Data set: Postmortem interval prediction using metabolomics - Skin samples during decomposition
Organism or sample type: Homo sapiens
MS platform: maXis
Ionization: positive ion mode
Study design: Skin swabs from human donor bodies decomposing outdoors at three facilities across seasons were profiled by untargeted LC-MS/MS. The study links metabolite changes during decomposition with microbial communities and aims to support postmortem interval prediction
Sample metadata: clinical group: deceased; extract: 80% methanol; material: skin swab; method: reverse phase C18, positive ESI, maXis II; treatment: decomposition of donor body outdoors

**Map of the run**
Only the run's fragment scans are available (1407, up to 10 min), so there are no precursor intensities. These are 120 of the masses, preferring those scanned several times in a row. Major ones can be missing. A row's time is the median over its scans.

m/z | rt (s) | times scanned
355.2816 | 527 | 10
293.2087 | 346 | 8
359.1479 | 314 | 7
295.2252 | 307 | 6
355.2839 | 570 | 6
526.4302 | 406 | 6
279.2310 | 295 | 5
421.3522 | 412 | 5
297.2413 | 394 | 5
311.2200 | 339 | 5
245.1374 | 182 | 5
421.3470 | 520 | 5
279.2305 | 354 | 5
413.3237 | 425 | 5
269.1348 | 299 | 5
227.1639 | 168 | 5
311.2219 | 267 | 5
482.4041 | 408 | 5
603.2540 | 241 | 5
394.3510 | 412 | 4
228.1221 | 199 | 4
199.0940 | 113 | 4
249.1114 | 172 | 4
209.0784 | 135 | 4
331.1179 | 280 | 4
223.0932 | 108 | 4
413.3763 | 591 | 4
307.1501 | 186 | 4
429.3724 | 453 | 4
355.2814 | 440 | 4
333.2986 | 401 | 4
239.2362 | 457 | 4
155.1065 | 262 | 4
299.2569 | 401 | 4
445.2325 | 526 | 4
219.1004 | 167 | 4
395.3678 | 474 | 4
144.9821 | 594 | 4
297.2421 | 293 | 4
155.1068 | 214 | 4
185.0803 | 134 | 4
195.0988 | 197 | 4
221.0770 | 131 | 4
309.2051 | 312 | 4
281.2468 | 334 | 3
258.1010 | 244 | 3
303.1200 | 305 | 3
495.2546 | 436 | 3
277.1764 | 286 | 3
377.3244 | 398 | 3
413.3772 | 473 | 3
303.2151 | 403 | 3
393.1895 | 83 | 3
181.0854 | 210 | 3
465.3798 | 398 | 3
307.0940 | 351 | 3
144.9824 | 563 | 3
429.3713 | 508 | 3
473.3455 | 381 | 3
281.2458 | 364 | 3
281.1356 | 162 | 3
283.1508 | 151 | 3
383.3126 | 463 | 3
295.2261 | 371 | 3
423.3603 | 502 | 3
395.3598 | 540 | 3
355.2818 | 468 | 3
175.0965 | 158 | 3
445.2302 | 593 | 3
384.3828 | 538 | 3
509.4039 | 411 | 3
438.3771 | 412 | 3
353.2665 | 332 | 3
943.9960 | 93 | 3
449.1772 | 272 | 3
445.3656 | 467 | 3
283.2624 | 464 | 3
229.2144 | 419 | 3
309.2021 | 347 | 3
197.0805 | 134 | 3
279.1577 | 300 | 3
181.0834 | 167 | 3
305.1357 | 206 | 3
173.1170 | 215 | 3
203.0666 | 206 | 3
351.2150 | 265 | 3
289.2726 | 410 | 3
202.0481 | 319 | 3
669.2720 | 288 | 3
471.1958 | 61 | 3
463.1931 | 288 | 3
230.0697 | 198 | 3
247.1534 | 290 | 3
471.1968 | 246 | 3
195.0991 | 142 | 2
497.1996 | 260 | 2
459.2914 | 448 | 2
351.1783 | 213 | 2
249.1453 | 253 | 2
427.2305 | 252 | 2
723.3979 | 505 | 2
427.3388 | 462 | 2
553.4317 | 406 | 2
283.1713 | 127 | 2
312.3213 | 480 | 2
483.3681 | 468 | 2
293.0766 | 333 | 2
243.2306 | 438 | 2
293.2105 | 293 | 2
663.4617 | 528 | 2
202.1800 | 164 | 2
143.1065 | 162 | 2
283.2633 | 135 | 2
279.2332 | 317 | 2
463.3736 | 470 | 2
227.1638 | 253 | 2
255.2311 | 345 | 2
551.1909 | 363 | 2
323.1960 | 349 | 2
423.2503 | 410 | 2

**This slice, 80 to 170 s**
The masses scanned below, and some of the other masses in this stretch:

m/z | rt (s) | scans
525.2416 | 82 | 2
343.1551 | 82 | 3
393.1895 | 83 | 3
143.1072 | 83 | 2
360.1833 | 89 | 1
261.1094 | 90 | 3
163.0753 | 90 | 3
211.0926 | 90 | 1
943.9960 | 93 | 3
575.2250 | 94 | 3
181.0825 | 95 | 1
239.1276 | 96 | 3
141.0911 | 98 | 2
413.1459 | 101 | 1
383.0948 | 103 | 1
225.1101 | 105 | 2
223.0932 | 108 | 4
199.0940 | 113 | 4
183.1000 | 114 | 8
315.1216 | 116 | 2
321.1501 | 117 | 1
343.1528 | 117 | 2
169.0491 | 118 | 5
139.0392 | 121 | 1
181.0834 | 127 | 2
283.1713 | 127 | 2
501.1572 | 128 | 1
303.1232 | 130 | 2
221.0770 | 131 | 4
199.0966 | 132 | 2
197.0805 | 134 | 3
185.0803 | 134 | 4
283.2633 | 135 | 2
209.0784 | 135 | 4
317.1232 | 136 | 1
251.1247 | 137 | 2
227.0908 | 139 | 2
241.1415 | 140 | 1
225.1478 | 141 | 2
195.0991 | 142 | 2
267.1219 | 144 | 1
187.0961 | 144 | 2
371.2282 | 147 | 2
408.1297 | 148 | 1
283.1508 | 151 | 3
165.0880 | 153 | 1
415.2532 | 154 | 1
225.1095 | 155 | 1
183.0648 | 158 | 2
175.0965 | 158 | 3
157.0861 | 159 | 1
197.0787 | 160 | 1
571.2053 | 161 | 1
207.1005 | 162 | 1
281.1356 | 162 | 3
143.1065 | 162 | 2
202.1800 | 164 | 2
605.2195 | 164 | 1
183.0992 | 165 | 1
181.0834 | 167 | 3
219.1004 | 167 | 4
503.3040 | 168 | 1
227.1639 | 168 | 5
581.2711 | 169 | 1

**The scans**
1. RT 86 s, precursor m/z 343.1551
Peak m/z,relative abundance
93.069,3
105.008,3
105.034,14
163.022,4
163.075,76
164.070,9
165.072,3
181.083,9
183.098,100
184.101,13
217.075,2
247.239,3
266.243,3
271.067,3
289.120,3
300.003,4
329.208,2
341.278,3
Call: Ion formula probably C20H23O5+. Much of the strong signal is not assigned to this ion.

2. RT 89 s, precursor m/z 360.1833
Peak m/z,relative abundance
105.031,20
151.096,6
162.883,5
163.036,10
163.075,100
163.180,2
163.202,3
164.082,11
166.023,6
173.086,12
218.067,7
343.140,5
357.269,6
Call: Tentatively Di(propylene glycol) dibenzoate, CC(COCC(C)OC(=O)c1ccccc1)OC(=O)c1ccccc1 or a related isomer (C20H22O5, [M+NH4]+). This scan alone may not settle the call. Confidence 0.56.
Possible structures for C20H22O5 [M+NH4]+ (probability):
- Di(propylene glycol) dibenzoate, CC(COCC(C)OC(=O)c1ccccc1)OC(=O)c1ccccc1 23%
- 2-(2-benzoyloxypropoxy)propyl benzoate, CC(COC(=O)c1ccccc1)OCC(C)OC(=O)c1ccccc1 8%
- 2-(1-benzoyloxypropan-2-yloxy)propyl benzoate, CC(COC(=O)c1ccccc1)OC(C)COC(=O)c1ccccc1 7%
- 3-(3-benzoyloxypropoxy)propyl benzoate, O=C(OCCCOCCCOC(=O)c1ccccc1)c1ccccc1 6%
- none of these 56%
Peaks:
- 151.096 C6H15O4+
- 163.075 C10H11O2+

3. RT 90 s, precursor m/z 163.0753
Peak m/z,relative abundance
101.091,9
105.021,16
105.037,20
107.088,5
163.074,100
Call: Composition C10H11O2+; not identified further. This scan alone may not settle the call.

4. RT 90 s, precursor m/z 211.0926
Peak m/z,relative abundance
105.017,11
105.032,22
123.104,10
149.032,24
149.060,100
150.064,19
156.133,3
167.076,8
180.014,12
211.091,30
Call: Low-mass fragments fit 105.017 C3H5O4+.

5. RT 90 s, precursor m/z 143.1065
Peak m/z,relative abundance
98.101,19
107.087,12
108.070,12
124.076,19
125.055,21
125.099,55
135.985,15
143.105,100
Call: Neutral losses: H2O + NH3 to 108.070.

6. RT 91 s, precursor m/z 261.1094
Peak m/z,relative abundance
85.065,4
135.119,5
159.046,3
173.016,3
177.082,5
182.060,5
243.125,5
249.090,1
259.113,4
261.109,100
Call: Ion formula probably C15H17O4+. This scan alone may not settle the call.

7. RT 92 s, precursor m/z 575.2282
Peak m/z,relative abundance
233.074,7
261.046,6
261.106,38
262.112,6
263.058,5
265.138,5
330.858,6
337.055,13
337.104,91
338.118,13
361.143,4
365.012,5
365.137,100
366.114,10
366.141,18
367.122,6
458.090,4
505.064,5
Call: Ion C31H36NaO9+, likely [M+Na]+ of C31H36O9; structure open. This scan alone may not settle the call. Confidence 0.74.
Peaks:
- 263.058 C13H11O6+
- 367.122 C21H19O6+

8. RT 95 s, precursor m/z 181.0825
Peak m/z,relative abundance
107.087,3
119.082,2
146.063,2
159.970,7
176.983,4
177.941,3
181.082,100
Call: Ion formula probably C8H14NaO3+. This ion alone may not settle the call.

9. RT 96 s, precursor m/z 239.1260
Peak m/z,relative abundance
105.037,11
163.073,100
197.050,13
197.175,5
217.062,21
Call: Composition C13H19O4+; not identified further. This scan alone may not settle the call. Much of the strong signal is not assigned to this ion.

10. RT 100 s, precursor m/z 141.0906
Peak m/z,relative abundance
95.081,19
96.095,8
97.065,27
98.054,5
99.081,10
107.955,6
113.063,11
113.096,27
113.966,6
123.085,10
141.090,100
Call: Composition C8H13O2+; not identified further. This scan alone may not settle the call. Confidence 0.98.
Peaks:
- 97.065 C6H9O+
- 99.081 C6H11O+
- 113.096 C7H13O+
- 141.090 C8H13O2+ (precursor)

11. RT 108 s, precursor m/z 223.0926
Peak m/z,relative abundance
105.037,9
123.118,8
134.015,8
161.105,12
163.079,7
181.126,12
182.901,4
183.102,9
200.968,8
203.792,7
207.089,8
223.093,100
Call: Ion formula probably C10H16NaO4+. This scan alone may not settle the call.

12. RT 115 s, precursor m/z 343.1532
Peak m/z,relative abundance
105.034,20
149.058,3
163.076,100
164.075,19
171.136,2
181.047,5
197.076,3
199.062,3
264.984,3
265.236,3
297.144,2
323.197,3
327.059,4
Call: Tentatively Di(propylene glycol) dibenzoate, CC(COCC(C)OC(=O)c1ccccc1)OC(=O)c1ccccc1 (C20H22O5, [M+H]+). This scan alone may not settle the call. Confidence 0.54.
Possible structures for C20H22O5 [M+H]+ (probability):
- Di(propylene glycol) dibenzoate, CC(COCC(C)OC(=O)c1ccccc1)OC(=O)c1ccccc1 54%
- 2-(2-benzoyloxypropoxy)propyl benzoate, CC(COC(=O)c1ccccc1)OCC(C)OC(=O)c1ccccc1 18%
- 3-(3-benzoyloxypropoxy)propyl benzoate, O=C(OCCCOCCCOC(=O)c1ccccc1)c1ccccc1 6%
- 2-(1-benzoyloxypropan-2-yloxy)propyl benzoate, CC(COC(=O)c1ccccc1)OC(C)COC(=O)c1ccccc1 6%
- none of these 16%
Peaks:
- 105.034 C7H5O+
- 163.076 C10H11O2+

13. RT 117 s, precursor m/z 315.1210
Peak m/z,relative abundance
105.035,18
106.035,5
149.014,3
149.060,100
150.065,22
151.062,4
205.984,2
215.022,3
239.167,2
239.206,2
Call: [M+H]+ of C18H18O5, probably Diethylene glycol dibenzoate, O=C(OCCOCCOC(=O)c1ccccc1)c1ccccc1. This scan alone may not settle the call. Confidence 0.87.
Possible structures for C18H18O5 [M+H]+ (probability):
- Diethylene glycol dibenzoate, O=C(OCCOCCOC(=O)c1ccccc1)c1ccccc1 87%
- none of these 13%
Peaks:
- 105.035 C7H5O+ benzoyl
- 149.060 C9H9O2+ (piece *CCOC(=O)c1ccccc1)

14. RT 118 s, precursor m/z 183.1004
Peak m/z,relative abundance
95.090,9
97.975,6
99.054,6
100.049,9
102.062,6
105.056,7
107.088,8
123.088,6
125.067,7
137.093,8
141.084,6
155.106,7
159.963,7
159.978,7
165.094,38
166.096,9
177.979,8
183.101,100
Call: Composition C10H15O3+; not identified further. This scan alone may not settle the call.

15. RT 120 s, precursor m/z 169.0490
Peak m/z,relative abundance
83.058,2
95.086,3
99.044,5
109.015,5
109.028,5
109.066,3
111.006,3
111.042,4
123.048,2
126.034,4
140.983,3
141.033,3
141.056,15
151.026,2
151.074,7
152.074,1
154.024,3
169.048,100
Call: Ion C8H9O4+, likely [M+H]+ of C8H8O4; structure open.

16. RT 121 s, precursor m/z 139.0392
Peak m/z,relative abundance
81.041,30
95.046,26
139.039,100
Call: Composition C7H7O3+; not identified further. Possibly formed in the source.

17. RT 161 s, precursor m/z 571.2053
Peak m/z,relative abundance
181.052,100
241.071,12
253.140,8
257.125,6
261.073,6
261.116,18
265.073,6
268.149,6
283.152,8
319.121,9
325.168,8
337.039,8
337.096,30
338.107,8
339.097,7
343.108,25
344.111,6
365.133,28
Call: Ion formula probably C26H35O14+. This scan alone may not settle the call. Much of the strong signal is not assigned to this ion.

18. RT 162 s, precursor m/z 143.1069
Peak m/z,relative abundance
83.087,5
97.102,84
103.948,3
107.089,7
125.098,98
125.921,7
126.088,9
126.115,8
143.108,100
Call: Composition C8H15O2+; not identified further. This scan alone may not settle the call.

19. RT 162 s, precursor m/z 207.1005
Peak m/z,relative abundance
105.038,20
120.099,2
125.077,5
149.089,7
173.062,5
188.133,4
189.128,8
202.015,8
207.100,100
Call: Ion formula probably C10H16NaO3+. This scan alone may not settle the call.

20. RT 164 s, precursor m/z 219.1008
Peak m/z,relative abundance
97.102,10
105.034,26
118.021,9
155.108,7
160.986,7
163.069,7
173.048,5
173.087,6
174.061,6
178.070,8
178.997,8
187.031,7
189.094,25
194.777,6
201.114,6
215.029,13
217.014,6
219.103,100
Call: Ion formula probably C13H15O3+. This scan alone may not settle the call.

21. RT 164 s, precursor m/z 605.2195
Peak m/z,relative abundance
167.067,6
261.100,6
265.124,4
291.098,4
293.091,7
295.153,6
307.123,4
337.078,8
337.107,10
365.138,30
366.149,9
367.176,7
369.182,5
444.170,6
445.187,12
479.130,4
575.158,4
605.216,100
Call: Tentatively Lyoniresinol 9'-glucoside, COc1cc(C2c3c(cc(OC)c(O)c3OC)CC(CO)C2COC2OC(CO)C(O)C(O)C2O)cc(OC)c1O or a related isomer (C28H38O13, [M+Na]+). This scan alone may not settle the call. Confidence 0.52.
Peaks:
- 167.067 C7H12NaO3+
- 265.124 C18H17O2+
- 291.098 C17H16NaO3+
- 337.078 C12H17O11+
- 337.107 C18H18NaO5+
- 365.138 C20H22NaO5+
- 369.182 C26H25O2+
- 605.216 C28H38NaO13+ (precursor)

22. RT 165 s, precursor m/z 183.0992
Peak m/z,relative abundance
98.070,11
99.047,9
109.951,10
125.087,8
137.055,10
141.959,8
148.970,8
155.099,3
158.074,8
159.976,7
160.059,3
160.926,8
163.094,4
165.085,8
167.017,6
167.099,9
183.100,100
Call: Ion formula probably C10H15O3+. This scan alone may not settle the call.

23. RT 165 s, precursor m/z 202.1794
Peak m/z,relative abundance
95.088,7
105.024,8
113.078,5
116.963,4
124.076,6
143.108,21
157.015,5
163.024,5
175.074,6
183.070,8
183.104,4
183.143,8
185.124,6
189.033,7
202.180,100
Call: Composition C11H24NO2+; not identified further. This scan alone may not settle the call.

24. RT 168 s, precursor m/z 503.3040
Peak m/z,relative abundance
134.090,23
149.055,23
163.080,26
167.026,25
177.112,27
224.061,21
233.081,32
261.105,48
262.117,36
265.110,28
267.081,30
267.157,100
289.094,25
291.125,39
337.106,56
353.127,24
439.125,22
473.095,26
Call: Composition C22H47O12+; not identified further. This scan alone may not settle the call. Much of the strong signal is not assigned to this ion.

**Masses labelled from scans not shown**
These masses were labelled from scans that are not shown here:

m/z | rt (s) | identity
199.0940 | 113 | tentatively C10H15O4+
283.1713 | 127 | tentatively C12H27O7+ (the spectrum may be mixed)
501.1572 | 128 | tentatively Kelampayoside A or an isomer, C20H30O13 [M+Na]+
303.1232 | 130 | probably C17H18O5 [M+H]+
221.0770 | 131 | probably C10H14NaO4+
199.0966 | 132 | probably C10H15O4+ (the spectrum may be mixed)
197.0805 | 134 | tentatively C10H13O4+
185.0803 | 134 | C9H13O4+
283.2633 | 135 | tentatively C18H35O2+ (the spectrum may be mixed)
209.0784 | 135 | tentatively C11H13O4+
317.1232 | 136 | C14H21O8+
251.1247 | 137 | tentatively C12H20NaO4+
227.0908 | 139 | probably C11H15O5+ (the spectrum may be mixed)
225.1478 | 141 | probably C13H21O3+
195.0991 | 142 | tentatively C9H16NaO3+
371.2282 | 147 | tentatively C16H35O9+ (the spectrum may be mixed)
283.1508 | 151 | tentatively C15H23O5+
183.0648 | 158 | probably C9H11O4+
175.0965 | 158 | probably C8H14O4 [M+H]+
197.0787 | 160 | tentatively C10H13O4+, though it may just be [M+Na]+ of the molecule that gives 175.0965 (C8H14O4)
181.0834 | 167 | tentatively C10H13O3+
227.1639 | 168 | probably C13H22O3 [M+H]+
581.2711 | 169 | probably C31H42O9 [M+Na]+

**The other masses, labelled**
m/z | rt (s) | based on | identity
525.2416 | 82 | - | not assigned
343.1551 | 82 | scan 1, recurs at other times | tentatively C20H23O5+ (the spectrum may be mixed) (perhaps background, or a peak's tail)
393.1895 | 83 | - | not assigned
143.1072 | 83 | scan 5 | not assigned
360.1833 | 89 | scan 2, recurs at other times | tentatively Di(propylene glycol) dibenzoate or an isomer, C20H22O5 [M+NH4]+, usually a lab contaminant (perhaps background, or a peak's tail)
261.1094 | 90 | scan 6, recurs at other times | tentatively C15H17O4+ (perhaps background, or a peak's tail)
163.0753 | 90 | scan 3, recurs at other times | probably C10H11O2+ (perhaps background, or a peak's tail)
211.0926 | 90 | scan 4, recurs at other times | not assigned (perhaps background, or a peak's tail)
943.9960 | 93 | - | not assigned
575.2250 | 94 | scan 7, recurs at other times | probably C31H36O9 [M+Na]+ (perhaps background, or a peak's tail)
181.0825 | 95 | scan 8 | tentatively C8H14NaO3+
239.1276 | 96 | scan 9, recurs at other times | probably C13H19O4+ (the spectrum may be mixed) (perhaps background, or a peak's tail)
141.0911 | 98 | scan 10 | probably C8H13O2+
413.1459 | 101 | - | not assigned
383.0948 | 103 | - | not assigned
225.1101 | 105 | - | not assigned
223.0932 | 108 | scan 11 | tentatively C10H16NaO4+
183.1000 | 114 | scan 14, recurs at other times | probably C10H15O3+ (perhaps background, or a peak's tail)
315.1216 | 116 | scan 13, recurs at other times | likely Diethylene glycol dibenzoate, C18H18O5 [M+H]+, usually a lab contaminant (perhaps background, or a peak's tail)
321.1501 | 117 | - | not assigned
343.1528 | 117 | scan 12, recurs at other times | tentatively Di(propylene glycol) dibenzoate, C20H22O5 [M+H]+, usually a lab contaminant (perhaps background, or a peak's tail)
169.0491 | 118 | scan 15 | probably C8H8O4 [M+H]+
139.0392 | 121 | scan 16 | probably C7H7O3+
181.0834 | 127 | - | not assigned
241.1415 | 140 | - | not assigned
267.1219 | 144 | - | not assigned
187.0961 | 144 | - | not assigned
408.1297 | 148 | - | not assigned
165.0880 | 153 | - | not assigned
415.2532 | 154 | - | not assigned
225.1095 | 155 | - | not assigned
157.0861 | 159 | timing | probably [M+H-H2O]+ of the molecule that gives 175.0965 (C8H14O4)
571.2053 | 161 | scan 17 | tentatively C26H35O14+ (the spectrum may be mixed)
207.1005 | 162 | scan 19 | tentatively C10H16NaO3+
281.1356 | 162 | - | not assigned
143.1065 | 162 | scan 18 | probably C8H15O2+
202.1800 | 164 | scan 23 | probably C11H24NO2+
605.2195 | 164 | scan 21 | tentatively Lyoniresinol 9'-glucoside or an isomer, C28H38O13 [M+Na]+
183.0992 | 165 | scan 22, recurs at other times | tentatively C10H15O3+ (perhaps background, or a peak's tail)
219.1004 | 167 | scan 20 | tentatively C13H15O3+
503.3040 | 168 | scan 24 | probably C22H47O12+ (the spectrum may be mixed)

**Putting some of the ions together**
- At 158 s, 2 masses probably come from one molecule, C8H14O4: 175.0965 [M+H]+ and 157.0861 [M+H-H2O]+.